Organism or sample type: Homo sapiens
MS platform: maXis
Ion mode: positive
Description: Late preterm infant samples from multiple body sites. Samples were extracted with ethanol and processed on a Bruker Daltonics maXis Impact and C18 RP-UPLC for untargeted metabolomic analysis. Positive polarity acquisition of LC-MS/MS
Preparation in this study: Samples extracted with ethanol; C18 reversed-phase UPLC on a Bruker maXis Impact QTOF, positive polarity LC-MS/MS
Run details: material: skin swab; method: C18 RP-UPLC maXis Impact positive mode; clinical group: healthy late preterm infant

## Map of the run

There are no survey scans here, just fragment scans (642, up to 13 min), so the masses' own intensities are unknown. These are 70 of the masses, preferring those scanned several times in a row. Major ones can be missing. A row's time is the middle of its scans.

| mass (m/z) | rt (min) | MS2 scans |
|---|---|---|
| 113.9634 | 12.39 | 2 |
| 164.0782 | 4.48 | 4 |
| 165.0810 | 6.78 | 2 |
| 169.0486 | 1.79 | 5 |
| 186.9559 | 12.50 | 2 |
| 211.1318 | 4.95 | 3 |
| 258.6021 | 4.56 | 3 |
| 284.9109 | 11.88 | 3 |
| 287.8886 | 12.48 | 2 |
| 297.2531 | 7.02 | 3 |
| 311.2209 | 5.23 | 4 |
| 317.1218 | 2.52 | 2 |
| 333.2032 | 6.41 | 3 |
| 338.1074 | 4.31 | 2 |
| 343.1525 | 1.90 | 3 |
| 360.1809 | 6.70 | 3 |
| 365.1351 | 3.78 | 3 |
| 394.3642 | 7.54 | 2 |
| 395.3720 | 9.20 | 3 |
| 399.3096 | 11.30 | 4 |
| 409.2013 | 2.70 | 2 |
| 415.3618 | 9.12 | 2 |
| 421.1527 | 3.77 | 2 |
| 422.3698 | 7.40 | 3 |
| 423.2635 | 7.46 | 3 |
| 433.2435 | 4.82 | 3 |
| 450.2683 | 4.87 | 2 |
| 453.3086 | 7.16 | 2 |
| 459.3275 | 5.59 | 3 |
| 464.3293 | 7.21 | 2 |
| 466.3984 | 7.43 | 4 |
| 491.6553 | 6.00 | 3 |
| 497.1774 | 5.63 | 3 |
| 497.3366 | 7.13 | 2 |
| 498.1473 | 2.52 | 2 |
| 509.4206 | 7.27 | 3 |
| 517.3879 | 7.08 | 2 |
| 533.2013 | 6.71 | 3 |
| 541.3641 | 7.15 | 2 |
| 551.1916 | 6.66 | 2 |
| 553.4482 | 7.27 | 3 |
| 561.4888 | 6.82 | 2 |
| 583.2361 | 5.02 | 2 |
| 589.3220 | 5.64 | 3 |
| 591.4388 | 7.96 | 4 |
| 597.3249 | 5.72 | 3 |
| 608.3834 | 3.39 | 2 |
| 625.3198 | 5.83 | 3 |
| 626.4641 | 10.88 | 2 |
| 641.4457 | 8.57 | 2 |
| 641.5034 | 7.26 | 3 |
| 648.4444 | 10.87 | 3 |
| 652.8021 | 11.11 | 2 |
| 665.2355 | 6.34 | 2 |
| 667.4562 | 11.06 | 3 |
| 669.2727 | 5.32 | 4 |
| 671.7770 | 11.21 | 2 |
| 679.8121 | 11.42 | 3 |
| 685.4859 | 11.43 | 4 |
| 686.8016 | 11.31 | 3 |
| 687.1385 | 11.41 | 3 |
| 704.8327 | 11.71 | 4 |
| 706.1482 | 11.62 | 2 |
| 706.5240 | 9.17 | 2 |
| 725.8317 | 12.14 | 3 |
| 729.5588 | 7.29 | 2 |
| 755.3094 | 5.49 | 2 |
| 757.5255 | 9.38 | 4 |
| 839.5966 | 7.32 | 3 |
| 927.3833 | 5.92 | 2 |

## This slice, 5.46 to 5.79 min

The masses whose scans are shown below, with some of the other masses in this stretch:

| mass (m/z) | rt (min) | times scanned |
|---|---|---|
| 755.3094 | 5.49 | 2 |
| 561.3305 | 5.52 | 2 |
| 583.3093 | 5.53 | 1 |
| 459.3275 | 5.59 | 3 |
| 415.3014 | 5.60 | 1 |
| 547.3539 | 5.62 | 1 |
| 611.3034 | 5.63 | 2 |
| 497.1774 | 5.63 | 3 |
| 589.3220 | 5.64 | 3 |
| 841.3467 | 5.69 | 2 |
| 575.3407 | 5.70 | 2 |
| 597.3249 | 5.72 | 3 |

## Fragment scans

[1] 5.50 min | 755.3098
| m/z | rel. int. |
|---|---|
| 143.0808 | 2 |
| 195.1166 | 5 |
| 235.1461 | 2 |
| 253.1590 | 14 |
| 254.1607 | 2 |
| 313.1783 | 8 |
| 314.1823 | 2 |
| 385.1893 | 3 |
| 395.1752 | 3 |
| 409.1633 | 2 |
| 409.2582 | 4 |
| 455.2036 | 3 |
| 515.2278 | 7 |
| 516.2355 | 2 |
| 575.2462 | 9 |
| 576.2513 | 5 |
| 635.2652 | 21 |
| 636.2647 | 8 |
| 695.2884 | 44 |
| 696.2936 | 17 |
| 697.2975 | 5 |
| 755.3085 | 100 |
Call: Best ion formula, uncertain: C34H52NaO17+.
Fragment ions:
755.3085: precursor
695.2884: C32H48NaO15+
575.2462: C28H40NaO11+
455.2036: C24H32NaO7+

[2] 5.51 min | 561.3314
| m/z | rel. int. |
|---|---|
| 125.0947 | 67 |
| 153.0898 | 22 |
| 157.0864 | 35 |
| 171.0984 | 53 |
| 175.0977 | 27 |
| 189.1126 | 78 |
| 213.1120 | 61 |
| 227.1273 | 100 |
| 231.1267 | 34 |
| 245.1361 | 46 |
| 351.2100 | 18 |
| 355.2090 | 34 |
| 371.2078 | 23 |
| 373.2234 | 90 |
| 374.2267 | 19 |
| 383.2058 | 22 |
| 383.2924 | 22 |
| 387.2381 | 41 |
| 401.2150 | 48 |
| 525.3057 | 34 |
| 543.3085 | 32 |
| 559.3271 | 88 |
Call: Best ion formula, uncertain: C28H49O11+.
Fragment ions:
525.3057: C28H45O9+
401.2150: C20H33O8+
387.2381: C20H35O7+
383.2924: C26H39O2+
383.2058: C20H31O7+
373.2234: C19H33O7+
371.2078: C19H31O7+
355.2090: C19H31O6+
245.1361: C12H21O5+
227.1273: C12H19O4+
213.1120: C11H17O4+
189.1126: C9H17O4+
175.0977: C8H15O4+
157.0864: C8H13O3+
153.0898: C9H13O2+
125.0947: C8H13O+

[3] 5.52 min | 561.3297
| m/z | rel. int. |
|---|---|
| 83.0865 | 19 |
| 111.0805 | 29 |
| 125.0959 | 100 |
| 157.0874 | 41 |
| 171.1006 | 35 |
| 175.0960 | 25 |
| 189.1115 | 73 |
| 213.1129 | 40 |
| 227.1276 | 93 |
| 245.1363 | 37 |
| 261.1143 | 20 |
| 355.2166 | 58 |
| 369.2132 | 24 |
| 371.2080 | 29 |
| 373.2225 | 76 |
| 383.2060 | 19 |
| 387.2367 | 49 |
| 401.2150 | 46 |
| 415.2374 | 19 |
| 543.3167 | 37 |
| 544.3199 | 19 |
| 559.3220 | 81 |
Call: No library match. Formula candidates: C34H45N2O5+, score 0.09. Mass differences fit H2O to 543.3167. By mass alone: 83.0865 C6H11+.

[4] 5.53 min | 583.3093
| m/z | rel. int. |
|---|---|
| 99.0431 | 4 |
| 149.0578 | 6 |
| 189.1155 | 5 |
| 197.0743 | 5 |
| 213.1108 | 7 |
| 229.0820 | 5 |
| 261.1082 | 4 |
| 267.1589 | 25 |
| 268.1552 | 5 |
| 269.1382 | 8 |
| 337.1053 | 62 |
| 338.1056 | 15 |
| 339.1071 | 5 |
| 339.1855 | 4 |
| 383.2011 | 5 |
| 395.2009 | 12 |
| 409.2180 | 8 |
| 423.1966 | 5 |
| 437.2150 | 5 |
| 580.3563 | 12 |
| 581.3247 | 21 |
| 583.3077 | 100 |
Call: Best ion formula, uncertain: C28H48NaO11+. This scan alone may not settle the call.

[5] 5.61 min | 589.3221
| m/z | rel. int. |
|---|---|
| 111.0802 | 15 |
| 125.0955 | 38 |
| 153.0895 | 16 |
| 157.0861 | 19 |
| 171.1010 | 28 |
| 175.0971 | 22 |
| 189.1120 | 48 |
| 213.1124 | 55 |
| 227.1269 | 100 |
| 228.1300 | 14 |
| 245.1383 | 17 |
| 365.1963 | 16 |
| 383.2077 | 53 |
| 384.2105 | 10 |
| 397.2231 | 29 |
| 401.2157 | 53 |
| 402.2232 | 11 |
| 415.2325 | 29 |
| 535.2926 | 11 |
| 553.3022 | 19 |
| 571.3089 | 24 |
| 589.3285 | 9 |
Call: Best ion formula, uncertain: C29H49O12+.
Fragment ions:
589.3285: precursor
571.3089: C29H47O11+
553.3022: C29H45O10+
535.2926: C29H43O9+
415.2325: C21H35O8+
401.2157: C20H33O8+
397.2231: C21H33O7+
383.2077: C20H31O7+
365.1963: C20H29O6+
245.1383: C12H21O5+
227.1269: C12H19O4+
213.1124: C11H17O4+
189.1120: C9H17O4+
175.0971: C8H15O4+
171.1010: C9H15O3+
157.0861: C8H13O3+
153.0895: C9H13O2+
125.0955: C8H13O+
111.0802: C7H11O+

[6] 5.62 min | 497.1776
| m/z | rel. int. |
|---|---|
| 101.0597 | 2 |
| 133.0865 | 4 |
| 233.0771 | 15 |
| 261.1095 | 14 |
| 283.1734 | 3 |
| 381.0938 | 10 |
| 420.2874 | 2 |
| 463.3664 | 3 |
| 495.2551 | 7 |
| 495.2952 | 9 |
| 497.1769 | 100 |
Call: Likely formula C25H30O9 ([M+Na]+, ion C25H30NaO9+). Likely class: Benzene and substituted derivatives. This scan alone may not settle the call.
Fragment ions:
497.1769: precursor
381.0938: C19H18NaO7+
233.0771: C11H14NaO4+
133.0865: C6H13O3+
101.0597: C5H9O2+

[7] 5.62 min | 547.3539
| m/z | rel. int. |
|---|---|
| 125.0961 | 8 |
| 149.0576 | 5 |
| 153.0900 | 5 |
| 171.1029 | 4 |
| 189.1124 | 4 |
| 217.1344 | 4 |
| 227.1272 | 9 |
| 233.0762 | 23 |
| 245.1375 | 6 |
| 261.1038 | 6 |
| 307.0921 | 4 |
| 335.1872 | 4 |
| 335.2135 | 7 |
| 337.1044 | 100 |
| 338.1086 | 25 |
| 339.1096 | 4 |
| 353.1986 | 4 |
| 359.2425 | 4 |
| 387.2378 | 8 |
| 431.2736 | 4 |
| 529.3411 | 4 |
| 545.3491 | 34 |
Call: Best ion formula, uncertain: C28H51O10+. This scan alone may not settle the call. Much of the strong signal is not assigned to this ion.

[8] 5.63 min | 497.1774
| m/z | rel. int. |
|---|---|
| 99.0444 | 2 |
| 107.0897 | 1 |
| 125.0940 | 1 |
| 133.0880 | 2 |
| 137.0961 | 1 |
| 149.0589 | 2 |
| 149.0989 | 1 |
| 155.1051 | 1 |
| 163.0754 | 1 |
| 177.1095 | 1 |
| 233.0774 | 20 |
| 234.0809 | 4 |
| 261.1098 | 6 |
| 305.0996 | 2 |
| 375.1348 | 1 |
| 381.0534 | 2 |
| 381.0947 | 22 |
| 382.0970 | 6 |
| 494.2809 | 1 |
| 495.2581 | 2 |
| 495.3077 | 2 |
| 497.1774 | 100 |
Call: Likely formula C25H30O9 ([M+Na]+, ion C25H30NaO9+). Likely class: Benzene and substituted derivatives.
Fragment ions:
497.1774: precursor
381.0947: C19H18NaO7+
233.0774: C11H14NaO4+
163.0754: C10H11O2+
137.0961: C9H13O+
133.0880: C6H13O3+
125.0940: C6H14NaO+
99.0444: C5H7O2+

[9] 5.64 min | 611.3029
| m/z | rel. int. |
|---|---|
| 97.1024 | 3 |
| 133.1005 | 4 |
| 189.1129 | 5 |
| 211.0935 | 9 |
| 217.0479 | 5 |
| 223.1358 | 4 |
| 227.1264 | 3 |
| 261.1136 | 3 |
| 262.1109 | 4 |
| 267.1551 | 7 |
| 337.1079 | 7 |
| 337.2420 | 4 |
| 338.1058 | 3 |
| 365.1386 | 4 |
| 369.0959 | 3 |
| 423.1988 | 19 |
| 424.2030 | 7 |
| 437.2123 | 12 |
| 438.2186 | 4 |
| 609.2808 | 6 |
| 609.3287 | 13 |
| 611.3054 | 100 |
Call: Best ion formula, uncertain: C29H48NaO12+.
Fragment ions:
611.3054: precursor
437.2123: C21H34NaO8+
365.1386: C13H26NaO10+
337.1079: C11H22NaO10+
267.1551: C13H24NaO4+
261.1136: C15H17O4+
223.1358: C13H19O3+
211.0935: C9H16NaO4+
189.1129: C9H17O4+
97.1024: C7H13+

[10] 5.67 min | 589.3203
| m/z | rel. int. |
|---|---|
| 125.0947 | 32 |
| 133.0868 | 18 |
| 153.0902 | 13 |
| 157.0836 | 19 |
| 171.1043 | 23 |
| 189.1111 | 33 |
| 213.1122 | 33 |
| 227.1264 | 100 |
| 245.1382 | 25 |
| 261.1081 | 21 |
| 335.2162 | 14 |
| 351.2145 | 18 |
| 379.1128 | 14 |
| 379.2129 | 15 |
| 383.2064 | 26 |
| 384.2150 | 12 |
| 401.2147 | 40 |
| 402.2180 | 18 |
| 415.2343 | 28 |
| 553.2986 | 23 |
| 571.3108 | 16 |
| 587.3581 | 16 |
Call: Best ion formula, uncertain: C29H49O12+.
Fragment ions:
571.3108: C29H47O11+
553.2986: C29H45O10+
415.2343: C21H35O8+
401.2147: C20H33O8+
383.2064: C20H31O7+
379.2129: C21H31O6+
351.2145: C20H31O5+
245.1382: C12H21O5+
227.1264: C12H19O4+
213.1122: C11H17O4+
189.1111: C9H17O4+
153.0902: C9H13O2+
133.0868: C6H13O3+
125.0947: C8H13O+

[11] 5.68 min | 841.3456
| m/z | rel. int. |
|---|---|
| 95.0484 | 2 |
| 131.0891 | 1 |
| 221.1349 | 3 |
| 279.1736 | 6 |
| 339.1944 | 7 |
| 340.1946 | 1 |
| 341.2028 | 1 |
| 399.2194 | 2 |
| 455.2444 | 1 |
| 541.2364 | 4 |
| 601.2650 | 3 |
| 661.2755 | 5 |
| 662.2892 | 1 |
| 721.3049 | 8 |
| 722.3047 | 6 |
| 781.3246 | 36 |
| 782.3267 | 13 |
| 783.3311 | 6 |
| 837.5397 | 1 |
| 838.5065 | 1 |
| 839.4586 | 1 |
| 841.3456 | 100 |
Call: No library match. No confident formula. Mass differences fit C2H4O2 to 781.3246, C6H12O6 to 661.2755.

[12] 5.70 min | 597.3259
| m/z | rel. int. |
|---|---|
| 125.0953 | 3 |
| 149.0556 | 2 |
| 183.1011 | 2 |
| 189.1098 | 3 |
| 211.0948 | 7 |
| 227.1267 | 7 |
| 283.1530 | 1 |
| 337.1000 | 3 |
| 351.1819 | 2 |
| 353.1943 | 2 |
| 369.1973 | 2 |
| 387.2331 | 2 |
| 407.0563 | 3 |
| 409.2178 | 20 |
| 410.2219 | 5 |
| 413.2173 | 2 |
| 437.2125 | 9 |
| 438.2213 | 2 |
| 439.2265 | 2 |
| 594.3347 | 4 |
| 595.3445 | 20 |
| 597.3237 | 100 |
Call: Composition C29H50NaO11+; not identified further. Likely class: Glycerolipids.
Fragment ions:
597.3237: precursor
439.2265: C21H36NaO8+
437.2125: C21H34NaO8+
409.2178: C20H34NaO7+
387.2331: C18H36NaO7+

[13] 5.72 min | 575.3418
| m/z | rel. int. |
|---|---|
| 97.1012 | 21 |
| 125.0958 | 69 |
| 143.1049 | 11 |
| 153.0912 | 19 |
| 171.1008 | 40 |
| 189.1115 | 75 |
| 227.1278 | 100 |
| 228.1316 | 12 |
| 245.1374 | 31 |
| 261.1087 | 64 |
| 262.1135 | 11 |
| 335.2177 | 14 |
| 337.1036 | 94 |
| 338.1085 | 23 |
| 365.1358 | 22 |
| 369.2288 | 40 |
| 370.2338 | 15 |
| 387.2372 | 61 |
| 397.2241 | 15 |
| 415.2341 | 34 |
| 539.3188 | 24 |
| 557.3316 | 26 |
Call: Best ion formula, uncertain: C29H51O11+.
Fragment ions:
557.3316: C29H49O10+
539.3188: C29H47O9+
415.2341: C21H35O8+
397.2241: C21H33O7+
387.2372: C20H35O7+
369.2288: C20H33O6+
245.1374: C12H21O5+
227.1278: C12H19O4+
189.1115: C9H17O4+
171.1008: C9H15O3+
153.0912: C9H13O2+
125.0958: C8H13O+
97.1012: C7H13+

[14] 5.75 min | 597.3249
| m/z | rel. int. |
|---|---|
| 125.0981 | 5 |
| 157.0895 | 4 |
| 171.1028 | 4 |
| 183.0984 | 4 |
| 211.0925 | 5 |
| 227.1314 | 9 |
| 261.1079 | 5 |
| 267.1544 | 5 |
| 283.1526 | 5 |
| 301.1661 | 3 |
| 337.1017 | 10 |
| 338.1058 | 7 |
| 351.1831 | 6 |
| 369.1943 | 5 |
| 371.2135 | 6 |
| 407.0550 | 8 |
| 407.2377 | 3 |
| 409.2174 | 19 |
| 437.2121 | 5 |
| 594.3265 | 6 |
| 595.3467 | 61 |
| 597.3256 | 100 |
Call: Composition C29H50NaO11+; not identified further. This scan alone may not settle the call.

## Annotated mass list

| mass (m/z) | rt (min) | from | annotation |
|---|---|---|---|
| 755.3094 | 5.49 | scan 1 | tentatively C34H52NaO17+ |
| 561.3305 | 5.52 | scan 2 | tentatively C28H49O11+ |
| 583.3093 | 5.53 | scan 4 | tentatively C28H48NaO11+ |
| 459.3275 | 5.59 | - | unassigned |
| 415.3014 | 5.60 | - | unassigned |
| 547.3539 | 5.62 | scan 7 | tentatively C28H51O10+ (the spectrum may be mixed) |
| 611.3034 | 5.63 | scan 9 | tentatively C29H48NaO12+ |
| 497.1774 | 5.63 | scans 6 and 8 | probably C25H30O9 [M+Na]+ |
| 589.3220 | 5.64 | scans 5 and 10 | tentatively C29H49O12+ |
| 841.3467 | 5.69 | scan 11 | unassigned |
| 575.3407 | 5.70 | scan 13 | tentatively C29H51O11+ |
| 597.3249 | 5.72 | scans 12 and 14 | C29H50NaO11+ |